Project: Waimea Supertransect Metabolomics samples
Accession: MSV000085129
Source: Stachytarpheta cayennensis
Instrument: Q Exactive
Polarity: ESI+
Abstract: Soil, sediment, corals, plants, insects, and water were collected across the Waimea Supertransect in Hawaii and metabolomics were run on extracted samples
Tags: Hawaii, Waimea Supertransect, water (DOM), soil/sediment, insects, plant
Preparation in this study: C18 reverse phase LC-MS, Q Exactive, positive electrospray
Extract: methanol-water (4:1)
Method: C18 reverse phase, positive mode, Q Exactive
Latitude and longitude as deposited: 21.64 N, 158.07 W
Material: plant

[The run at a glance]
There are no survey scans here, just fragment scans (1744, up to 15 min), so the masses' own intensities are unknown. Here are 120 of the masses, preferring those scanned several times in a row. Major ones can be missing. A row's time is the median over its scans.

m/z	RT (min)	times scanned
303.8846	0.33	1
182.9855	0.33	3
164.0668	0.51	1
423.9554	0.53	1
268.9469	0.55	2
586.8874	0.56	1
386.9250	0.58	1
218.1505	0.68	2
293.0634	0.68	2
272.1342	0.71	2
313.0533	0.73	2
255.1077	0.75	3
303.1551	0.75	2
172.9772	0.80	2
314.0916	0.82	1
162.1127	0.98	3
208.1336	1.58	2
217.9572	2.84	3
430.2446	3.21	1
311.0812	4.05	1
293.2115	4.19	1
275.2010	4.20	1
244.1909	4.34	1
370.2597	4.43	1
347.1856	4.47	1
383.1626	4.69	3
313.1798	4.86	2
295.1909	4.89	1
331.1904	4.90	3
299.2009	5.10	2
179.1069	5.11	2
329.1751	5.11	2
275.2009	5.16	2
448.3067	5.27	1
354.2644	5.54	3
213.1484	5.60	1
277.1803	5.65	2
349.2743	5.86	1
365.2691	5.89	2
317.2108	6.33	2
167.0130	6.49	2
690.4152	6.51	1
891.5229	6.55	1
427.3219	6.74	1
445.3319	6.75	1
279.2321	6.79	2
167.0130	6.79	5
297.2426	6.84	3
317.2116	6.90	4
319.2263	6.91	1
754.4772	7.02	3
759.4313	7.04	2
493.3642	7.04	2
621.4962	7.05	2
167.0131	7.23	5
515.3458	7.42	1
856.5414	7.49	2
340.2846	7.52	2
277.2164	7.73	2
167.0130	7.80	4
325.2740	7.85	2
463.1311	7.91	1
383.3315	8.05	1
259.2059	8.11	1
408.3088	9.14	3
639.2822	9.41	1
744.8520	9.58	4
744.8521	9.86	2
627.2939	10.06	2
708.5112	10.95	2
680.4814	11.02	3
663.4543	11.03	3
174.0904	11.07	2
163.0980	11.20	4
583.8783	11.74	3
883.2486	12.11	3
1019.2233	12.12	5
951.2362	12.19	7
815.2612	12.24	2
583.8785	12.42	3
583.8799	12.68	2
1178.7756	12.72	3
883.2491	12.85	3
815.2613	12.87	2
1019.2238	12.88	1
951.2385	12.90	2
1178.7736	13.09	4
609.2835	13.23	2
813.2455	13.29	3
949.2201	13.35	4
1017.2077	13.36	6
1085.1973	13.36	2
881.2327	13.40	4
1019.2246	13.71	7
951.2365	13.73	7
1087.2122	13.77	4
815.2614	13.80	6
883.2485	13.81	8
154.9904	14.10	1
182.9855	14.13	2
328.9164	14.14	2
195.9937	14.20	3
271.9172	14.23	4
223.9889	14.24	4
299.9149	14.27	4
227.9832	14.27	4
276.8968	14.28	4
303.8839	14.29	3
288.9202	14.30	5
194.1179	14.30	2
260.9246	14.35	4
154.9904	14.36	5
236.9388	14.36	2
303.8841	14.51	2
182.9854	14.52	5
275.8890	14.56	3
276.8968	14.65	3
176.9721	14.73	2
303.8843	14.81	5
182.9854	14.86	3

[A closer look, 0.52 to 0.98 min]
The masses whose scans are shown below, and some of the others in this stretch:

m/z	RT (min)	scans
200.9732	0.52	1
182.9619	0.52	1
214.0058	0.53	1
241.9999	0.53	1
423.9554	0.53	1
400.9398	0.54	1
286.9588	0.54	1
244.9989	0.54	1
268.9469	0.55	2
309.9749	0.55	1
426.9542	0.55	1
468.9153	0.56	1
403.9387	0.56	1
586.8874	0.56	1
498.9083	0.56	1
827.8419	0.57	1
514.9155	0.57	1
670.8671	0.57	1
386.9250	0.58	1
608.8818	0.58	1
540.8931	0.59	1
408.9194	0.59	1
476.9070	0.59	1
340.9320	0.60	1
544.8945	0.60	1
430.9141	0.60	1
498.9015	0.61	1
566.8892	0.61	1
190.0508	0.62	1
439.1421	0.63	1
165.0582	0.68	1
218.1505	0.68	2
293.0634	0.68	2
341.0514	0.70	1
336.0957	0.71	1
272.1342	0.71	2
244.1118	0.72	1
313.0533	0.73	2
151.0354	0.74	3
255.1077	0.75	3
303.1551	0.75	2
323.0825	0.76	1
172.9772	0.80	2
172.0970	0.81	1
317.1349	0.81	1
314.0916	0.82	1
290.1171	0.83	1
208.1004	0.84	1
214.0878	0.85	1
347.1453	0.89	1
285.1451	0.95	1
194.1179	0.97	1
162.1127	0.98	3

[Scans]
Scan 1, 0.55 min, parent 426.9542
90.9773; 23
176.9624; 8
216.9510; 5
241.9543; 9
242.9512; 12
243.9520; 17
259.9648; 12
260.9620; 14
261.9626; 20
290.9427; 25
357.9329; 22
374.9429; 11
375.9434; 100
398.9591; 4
Reads as inorganic or metal-containing ion. (p = 0.80)

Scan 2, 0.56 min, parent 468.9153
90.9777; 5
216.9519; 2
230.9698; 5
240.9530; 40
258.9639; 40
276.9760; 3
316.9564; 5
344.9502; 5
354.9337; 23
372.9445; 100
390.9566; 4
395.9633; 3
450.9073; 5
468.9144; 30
Reads as inorganic or metal-containing ion. (p = 0.80)

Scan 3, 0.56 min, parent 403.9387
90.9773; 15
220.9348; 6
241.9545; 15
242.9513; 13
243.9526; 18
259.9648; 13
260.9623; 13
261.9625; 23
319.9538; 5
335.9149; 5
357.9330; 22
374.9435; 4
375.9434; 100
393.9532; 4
Reads as inorganic or metal-containing ion. (p = 0.80)

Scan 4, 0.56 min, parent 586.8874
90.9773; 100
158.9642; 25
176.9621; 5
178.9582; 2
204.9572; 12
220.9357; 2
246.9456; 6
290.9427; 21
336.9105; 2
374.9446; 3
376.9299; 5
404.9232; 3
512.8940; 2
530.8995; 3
Reads as inorganic or metal-containing ion. (p = 0.80)

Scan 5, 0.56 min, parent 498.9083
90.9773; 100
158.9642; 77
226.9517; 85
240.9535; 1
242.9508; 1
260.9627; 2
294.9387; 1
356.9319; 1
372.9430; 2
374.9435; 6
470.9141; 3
Probably not a sample metabolite as such: salt cluster ion, C7H3O10F6Na6+. (p = 0.96)

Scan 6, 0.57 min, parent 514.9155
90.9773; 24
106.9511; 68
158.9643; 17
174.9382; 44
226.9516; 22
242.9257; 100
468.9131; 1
Reads as inorganic or metal-containing ion. (p = 0.65)

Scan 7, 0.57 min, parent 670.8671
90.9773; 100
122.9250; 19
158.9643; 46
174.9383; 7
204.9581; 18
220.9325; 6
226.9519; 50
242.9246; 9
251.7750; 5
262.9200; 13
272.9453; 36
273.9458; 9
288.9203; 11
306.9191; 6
Reads as inorganic or metal-containing ion. (p = 0.65)

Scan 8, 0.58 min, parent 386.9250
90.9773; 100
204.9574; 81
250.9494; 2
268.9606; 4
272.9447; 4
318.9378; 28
Reads as inorganic or metal-containing ion. (p = 0.80)

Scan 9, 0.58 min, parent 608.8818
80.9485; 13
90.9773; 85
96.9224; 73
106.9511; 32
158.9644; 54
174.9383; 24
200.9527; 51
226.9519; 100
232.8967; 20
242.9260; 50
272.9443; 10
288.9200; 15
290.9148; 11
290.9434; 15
Reads as inorganic or metal-containing ion. (p = 0.80)

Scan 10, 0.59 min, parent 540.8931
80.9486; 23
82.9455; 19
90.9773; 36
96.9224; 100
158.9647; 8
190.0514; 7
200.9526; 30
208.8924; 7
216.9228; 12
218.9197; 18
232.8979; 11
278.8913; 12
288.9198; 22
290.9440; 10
Reads as inorganic or metal-containing ion. (p = 0.80)

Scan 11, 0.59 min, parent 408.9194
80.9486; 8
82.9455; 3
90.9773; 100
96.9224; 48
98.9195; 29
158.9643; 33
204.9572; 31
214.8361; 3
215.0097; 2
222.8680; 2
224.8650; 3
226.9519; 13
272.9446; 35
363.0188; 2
Reads as inorganic or metal-containing ion. (p = 0.80)

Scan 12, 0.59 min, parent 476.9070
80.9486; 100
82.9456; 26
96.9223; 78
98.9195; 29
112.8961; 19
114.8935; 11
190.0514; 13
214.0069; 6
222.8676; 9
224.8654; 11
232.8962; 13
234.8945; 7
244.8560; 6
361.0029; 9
Reads as inorganic or metal-containing ion. (p = 0.80)

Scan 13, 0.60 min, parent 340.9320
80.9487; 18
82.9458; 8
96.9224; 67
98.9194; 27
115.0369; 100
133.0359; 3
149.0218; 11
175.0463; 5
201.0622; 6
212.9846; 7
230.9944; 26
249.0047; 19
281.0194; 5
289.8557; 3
Reads as inorganic or metal-containing ion. This scan alone may not settle the call. (p = 0.78)

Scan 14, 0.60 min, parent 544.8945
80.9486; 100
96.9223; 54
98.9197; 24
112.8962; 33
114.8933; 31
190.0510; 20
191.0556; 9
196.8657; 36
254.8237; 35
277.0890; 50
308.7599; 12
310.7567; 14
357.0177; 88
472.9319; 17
Reads as inorganic or metal-containing ion. (p = 0.65)

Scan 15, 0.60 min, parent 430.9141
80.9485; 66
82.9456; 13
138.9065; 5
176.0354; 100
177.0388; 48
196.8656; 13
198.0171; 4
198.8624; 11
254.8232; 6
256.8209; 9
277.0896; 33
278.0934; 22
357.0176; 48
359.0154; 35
Reads as salt cluster ion. This scan alone may not settle the call. (p = 0.78)

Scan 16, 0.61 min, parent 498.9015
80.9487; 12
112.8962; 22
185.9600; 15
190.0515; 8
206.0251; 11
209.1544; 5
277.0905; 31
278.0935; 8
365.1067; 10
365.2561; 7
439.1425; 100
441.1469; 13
Reads as salt cluster ion. This scan alone may not settle the call. (p = 0.78)

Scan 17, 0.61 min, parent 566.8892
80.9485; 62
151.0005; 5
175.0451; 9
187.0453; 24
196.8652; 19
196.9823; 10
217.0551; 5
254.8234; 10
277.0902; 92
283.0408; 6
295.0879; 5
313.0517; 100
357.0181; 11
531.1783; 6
Reads as salt cluster ion. This scan alone may not settle the call. (p = 0.70)

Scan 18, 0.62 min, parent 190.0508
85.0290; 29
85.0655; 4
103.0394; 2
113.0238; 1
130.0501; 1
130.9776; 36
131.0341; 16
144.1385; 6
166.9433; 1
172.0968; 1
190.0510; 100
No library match. Formula: undetermined. Mass differences fit C3H9N to 130.9776.

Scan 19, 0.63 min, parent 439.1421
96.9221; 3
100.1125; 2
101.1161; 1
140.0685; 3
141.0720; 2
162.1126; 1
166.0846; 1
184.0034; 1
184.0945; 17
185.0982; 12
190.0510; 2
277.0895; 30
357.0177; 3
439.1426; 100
Ion formula C15H28NaO13+; adduct and structure open. This scan alone may not settle the call.

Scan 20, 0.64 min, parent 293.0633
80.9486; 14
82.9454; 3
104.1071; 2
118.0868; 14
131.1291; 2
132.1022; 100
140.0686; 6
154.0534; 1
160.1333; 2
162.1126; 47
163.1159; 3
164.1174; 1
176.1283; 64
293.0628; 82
Best ion formula, uncertain: C9H18KO8+. This ion alone may not settle the call. Much of the strong signal is not assigned to this ion.

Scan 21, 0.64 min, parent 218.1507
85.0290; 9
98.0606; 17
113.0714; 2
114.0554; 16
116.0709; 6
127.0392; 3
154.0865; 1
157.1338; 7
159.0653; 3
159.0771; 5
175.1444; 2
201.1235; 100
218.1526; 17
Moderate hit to 1-carboxy-1-(trimethyl-l4-azaneyl)-4-ureidobutan-1-ylium, C[N+](C)(C)C(CCCNC(N)=O)C(=O)O; C9H20N3O3 as [M]+. The formula is firmer than the structure.
Assigned peaks:
- 218.1526 precursor
- 201.1235 C9H17N2O3+ loss of NH3
- 159.0771 C6H11N2O3+ loss of C3H9N
- 157.1338 C8H17N2O+ loss of CH3NO2
- 116.0709 C5H10NO2+ loss of C4H10N2O
- 114.0554 C5H8NO2+ loss of C4H12N2O

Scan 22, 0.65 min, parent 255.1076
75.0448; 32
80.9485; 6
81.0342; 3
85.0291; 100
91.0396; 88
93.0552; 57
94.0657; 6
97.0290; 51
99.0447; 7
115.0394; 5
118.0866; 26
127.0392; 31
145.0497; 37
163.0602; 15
[M+H]+ of C9H18O8; a weak lead is OCC(O)COC1OC(CO)C(O)C(O)C1O or something close to it. (p = 0.52).
Assigned peaks:
- 163.0602 C6H11O5+ loss of C3H8O3
- 145.0497 C6H9O4+
- 127.0392 C6H7O3+
- 115.0394 C5H7O3+
- 99.0447 C5H7O2+
- 97.0290 C5H5O2+
- 93.0552 C3H9O3+ loss of C6H10O5
- 91.0396 C3H7O3+ loss of C6H12O5
- 85.0291 C4H5O2+
- 75.0448 C3H7O2+ loss of C6H12O6

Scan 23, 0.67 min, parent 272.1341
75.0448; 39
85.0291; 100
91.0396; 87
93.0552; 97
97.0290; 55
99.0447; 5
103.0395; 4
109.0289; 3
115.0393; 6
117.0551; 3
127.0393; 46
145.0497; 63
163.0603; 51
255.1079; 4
Appears at about the same time as scan 22, and the two masses fit one molecule, C9H18O8, as [M+H]+ there and [M+NH4]+ here. Without that clue: [M+NH4]+ of C9H18O8; a weak lead is 2-(alpha-galactosyl)glycerol, OCC(CO)OC1OC(CO)C(O)C(O)C1O or something close to it. (p = 0.60). Class: Glycerolipids.
Assigned peaks:
- 163.0603 C6H11O5+
- 145.0497 C6H9O4+
- 127.0393 C6H7O3+
- 115.0393 C5H7O3+
- 99.0447 C5H7O2+
- 97.0290 C5H5O2+
- 93.0552 C3H9O3+ loss of C6H13NO5
- 91.0396 C3H7O3+ loss of C6H15NO5
- 85.0291 C4H5O2+
- 75.0448 C3H7O2+ loss of C6H15NO6

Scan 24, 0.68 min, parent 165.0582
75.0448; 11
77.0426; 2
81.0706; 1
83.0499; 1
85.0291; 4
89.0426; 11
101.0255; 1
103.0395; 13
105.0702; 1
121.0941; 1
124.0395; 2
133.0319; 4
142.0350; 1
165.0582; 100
Ion formula C6H13O3S+; adduct and structure open. (p = 0.98).
Candidates for C6H13O3S [M]+, with the chance of each:
- COC(=O)C(O)C[S+](C)C (in silico) 5%
- 3-di-methylsulfonio-2-methoxypropanoate, COC(C[S+](C)C)C(=O)O 5%
- C[S+](C)CCOC(=O)CO (in silico) 4%
- other 86%
Assigned peaks:
- 165.0582 precursor
- 133.0319 C5H9O2S+ loss of CH4O
- 103.0395 C4H7O3+ loss of C2H6S
- 89.0426 C4H9S+ loss of C2H4O3
- 85.0291 C4H5O2+
- 83.0499 C5H7O+
- 81.0706 C6H9+
- 77.0426 C3H9S+ loss of C3H4O3
- 75.0448 C3H7O2+ loss of C3H6OS

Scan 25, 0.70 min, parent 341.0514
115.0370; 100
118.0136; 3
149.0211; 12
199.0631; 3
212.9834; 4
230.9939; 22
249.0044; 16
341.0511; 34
Likely O=S(=O)(O)CC1OC(OCC(O)CO)C(O)C(O)C1O or a close isomer (C9H18O10S, [M+Na]+). (p = 0.71). Class: Glycerolipids.
Assigned peaks:
- 341.0511 precursor
- 249.0044 C6H10NaO7S+ loss of C3H8O3
- 115.0370 C3H8NaO3+

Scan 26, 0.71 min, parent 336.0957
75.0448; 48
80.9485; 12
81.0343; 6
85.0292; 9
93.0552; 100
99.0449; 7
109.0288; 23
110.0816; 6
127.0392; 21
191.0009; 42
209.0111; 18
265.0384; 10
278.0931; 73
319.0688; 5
Elutes with scan 25, and the two masses fit one molecule, C9H18O10S, as [M+Na]+ there and [M+NH4]+ here. [M+NH4]+ of C9H18O10S; a weak lead is O=S(=O)(O)CC1OC(OCC(O)CO)C(O)C(O)C1O or something close to it. (p = 0.66). Class: Glycerolipids.
Assigned peaks:
- 265.0384 C9H13O7S+
- 191.0009 C6H7O5S+
- 127.0392 C6H7O3+
- 109.0288 C6H5O2+
- 99.0449 C5H7O2+
- 93.0552 C3H9O3+
- 85.0292 C4H5O2+
- 81.0343 C5H5O+
- 75.0448 C3H7O2+

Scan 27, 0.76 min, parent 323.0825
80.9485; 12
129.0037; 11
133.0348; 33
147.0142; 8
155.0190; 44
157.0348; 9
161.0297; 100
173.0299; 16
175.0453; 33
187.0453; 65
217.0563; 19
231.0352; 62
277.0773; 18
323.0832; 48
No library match. Formula: undetermined. Mass differences fit CH2O2 to 277.0773, C6H10O5 to 161.0297.

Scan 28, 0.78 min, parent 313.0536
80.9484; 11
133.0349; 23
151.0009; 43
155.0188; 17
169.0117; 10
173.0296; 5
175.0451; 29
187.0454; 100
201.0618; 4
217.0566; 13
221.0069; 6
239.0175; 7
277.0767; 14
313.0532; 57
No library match. Ranked ion formulas (unconfirmed): C11H14NaO9+ 0.17. Mass differences fit HCl to 277.0767, C6H10O5 to 151.0009.

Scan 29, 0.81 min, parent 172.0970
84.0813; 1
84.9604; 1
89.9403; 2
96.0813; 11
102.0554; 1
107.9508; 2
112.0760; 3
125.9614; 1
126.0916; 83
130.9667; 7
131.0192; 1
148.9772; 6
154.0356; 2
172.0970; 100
Ion C8H14NO3+, likely [M+H]+ of C8H13NO3; structure open. (p = 0.98).
Assigned peaks:
- 172.0970 precursor
- 126.0916 C7H12NO+ loss of CH2O2
- 112.0760 C6H10NO+ loss of C2H4O2
- 96.0813 C6H10N+ loss of C2H4O3

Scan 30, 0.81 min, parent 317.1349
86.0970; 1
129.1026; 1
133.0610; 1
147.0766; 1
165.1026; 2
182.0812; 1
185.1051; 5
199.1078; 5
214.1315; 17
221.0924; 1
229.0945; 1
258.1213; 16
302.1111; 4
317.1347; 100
Ion C13H21N2O7+, likely [M+H]+ of C13H20N2O7; structure open. (p = 0.97). Class: Carboxylic acids and derivatives.
Candidates for C13H20N2O7 [M+H]+, with the chance of each:
- COC1=C(NC(C)C(=O)O)CC(O)(CO)CC1=NCC(=O)O (in silico) 11%
- COC1=C(NC(CO)C(=O)O)CC(CO)CC1=NCC(=O)O 7%
- COC1=C(N(C)CC(=O)O)CC(O)(CO)CC1=NCC(=O)O (in silico) 4%
- other 78%
Assigned peaks:
- 317.1347 precursor
- 302.1111 C12H18N2O7+•
- 258.1213 C11H18N2O5+•
- 221.0924 C11H13N2O3+
- 199.1078 C9H15N2O3+ loss of C4H6O4
- 182.0812 C9H12NO3+ loss of C4H9NO4
- 165.1026 C9H13N2O+ loss of C4H8O6
- 147.0766 C5H11N2O3+ loss of C8H10O4
- 133.0610 C4H9N2O3+ loss of C9H12O4
- 129.1026 C6H13N2O+ loss of C7H8O6
- 86.0970 C5H12N+

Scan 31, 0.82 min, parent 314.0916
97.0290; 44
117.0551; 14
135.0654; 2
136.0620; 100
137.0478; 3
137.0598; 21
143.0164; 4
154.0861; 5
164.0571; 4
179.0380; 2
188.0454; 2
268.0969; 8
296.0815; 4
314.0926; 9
[M+H]+ of C11H15N5O4S; best candidate, uncertain: 5'-Deoxy-5'-(methylsulfinyl)adenosine, C[S+]([O-])CC1OC(n2cnc3c(N)ncnc32)C(O)C1O. (p = 0.70). Class: 5'-deoxyribonucleosides.
Candidates for C11H15N5O4S [M+H]+, with the chance of each:
- 5'-Deoxy-5'-(methylsulfinyl)adenosine, C[S+]([O-])CC1OC(n2cnc3c(N)ncnc32)C(O)C1O 70%
- other 30%
Assigned peaks:
- 314.0926 precursor
- 296.0815 C11H14N5O3S+ loss of H2O
- 154.0861 C8H12NO2+ loss of C3H4N4O2S
- 137.0598 C8H9O2+ loss of C3H7N5O2S
- 136.0620 C5H6N5+ loss of C6H10O4S
- 117.0551 C5H9O3+ loss of C6H7N5OS
- 97.0290 C5H5O2+

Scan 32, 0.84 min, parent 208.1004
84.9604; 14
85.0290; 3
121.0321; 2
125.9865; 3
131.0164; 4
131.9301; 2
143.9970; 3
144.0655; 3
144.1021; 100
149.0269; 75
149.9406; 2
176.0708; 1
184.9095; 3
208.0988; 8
Level 4: C8H17NO3S | [M+H]+.
Assigned peaks:
- 208.0988 precursor
- 149.0269 C5H9O3S+ loss of C3H9N
- 144.1021 C7H14NO2+ loss of CH4OS
- 131.0164 C5H7O2S+

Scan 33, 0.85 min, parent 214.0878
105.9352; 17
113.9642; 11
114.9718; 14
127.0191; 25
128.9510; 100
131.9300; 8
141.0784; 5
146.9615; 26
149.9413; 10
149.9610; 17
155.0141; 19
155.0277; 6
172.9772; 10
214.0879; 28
Probably not a sample metabolite as such: iron adduct ion, FeC7H18N4+. (p = 0.81)

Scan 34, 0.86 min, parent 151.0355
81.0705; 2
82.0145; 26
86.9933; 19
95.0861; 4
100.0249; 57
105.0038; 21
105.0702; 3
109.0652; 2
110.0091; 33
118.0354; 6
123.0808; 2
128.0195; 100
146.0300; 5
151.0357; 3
Probably not a sample metabolite as such: magnesium adduct ion, MgC5H7N2O2+. (p = 0.79)

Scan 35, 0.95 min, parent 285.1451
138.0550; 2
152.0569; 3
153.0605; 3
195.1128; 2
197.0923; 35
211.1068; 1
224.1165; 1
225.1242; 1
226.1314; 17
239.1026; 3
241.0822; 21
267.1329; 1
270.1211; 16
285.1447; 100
Palythene, C13H20N2O5, [M+H]+, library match (level 2). SMILES CC=CNC1=C(OC)C(=NCC(=O)O)CC(O)(CO)C1 The isomer CCC=NC1=C(OC)C(=NCC(=O)O)CC(O)(CO)C1 fits about as well. Belongs to Organic acids and derivatives > Carboxylic acids and derivatives.
Assigned peaks:
- 285.1447 precursor
- 270.1211 C12H18N2O5+•
- 241.0822 C10H13N2O5+ loss of C3H8
- 239.1026 C11H15N2O4+ loss of C2H6O
- 226.1314 C11H18N2O3+•
- 197.0923 C9H13N2O3+ loss of C4H8O2
- 195.1128 C10H15N2O2+ loss of C3H6O3
- 138.0550 C7H8NO2+ loss of C6H13NO3

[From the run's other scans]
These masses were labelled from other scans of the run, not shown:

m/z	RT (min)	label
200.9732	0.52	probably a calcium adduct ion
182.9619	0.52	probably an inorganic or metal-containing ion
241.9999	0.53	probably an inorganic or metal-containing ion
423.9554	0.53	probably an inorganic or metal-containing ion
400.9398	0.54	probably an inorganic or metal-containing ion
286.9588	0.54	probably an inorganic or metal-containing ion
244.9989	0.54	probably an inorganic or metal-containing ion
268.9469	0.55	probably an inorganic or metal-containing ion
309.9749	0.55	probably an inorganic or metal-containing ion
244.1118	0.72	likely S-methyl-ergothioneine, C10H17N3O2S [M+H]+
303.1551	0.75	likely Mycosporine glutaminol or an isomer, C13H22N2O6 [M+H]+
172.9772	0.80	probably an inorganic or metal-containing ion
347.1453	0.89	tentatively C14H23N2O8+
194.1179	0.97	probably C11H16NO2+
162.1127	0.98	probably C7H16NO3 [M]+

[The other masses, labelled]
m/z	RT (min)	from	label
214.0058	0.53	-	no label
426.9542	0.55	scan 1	probably an inorganic or metal-containing ion
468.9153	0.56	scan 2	probably an inorganic or metal-containing ion
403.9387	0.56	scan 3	probably an inorganic or metal-containing ion
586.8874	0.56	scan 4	probably an inorganic or metal-containing ion
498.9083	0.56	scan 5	probably a salt cluster ion
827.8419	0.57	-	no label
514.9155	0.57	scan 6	probably an inorganic or metal-containing ion
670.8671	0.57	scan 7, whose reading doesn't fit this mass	no label
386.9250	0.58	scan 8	probably an inorganic or metal-containing ion
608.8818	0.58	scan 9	probably an inorganic or metal-containing ion
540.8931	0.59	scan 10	probably an inorganic or metal-containing ion
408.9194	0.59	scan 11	probably an inorganic or metal-containing ion
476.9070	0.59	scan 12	probably an inorganic or metal-containing ion
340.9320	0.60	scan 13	probably an inorganic or metal-containing ion
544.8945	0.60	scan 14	probably an inorganic or metal-containing ion
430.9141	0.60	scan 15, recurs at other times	probably a salt cluster ion (perhaps background, or a peak's tail)
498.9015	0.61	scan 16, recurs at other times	probably a salt cluster ion (perhaps background, or a peak's tail)
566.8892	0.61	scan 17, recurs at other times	probably a salt cluster ion (perhaps background, or a peak's tail)
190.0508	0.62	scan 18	no label
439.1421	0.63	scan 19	probably C15H28NaO13+
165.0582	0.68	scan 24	C6H13O3S+
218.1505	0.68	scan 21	tentatively 1-carboxy-1-(trimethyl-l4-azaneyl)-4-ureidobutan-1-ylium or an isomer, C9H20N3O3 [M]+
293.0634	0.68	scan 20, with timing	probably [M+K]+ of the molecule that gives 255.1077 (tentatively OCC(O)COC1OC(CO)C(O)C(O)C1O or an isomer)
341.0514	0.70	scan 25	likely O=S(=O)(O)CC1OC(OCC(O)CO)C(O)C(O)C1O or an isomer, C9H18O10S [M+Na]+
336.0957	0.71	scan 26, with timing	probably [M+NH4]+ of the molecule that gives 341.0514 (likely O=S(=O)(O)CC1OC(OCC(O)CO)C(O)C(O)C1O or an isomer)
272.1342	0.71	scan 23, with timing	tentatively 2-(alpha-galactosyl)glycerol or an isomer, C9H18O8 [M+NH4]+, though it may just be [M+NH4]+ of the molecule that gives 255.1077 (tentatively OCC(O)COC1OC(CO)C(O)C(O)C1O or an isomer)
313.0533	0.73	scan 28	no label
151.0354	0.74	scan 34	probably a magnesium adduct ion
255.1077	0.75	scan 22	tentatively OCC(O)COC1OC(CO)C(O)C(O)C1O or an isomer, C9H18O8 [M+H]+
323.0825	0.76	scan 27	no label
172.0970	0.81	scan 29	probably C8H13NO3 [M+H]+
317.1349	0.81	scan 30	probably C13H20N2O7 [M+H]+
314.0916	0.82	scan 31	tentatively 5'-Deoxy-5'-(methylsulfinyl)adenosine, C11H15N5O4S [M+H]+
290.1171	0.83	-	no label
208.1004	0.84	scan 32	probably C8H17NO3S [M+H]+
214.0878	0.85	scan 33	probably an iron adduct ion
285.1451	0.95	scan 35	putatively Palythene or an isomer, C13H20N2O5 [M+H]+

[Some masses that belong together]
- At 0.70 min, 2 masses probably come from one molecule, likely O=S(=O)(O)CC1OC(OCC(O)CO)C(O)C(O)C1O or an isomer (C9H18O10S): 341.0514 [M+Na]+ and 336.0957 [M+NH4]+.
- At 0.75 min, 2 masses probably come from one molecule, tentatively OCC(O)COC1OC(CO)C(O)C(O)C1O or an isomer (C9H18O8): 255.1077 [M+H]+ and 293.0634 [M+K]+.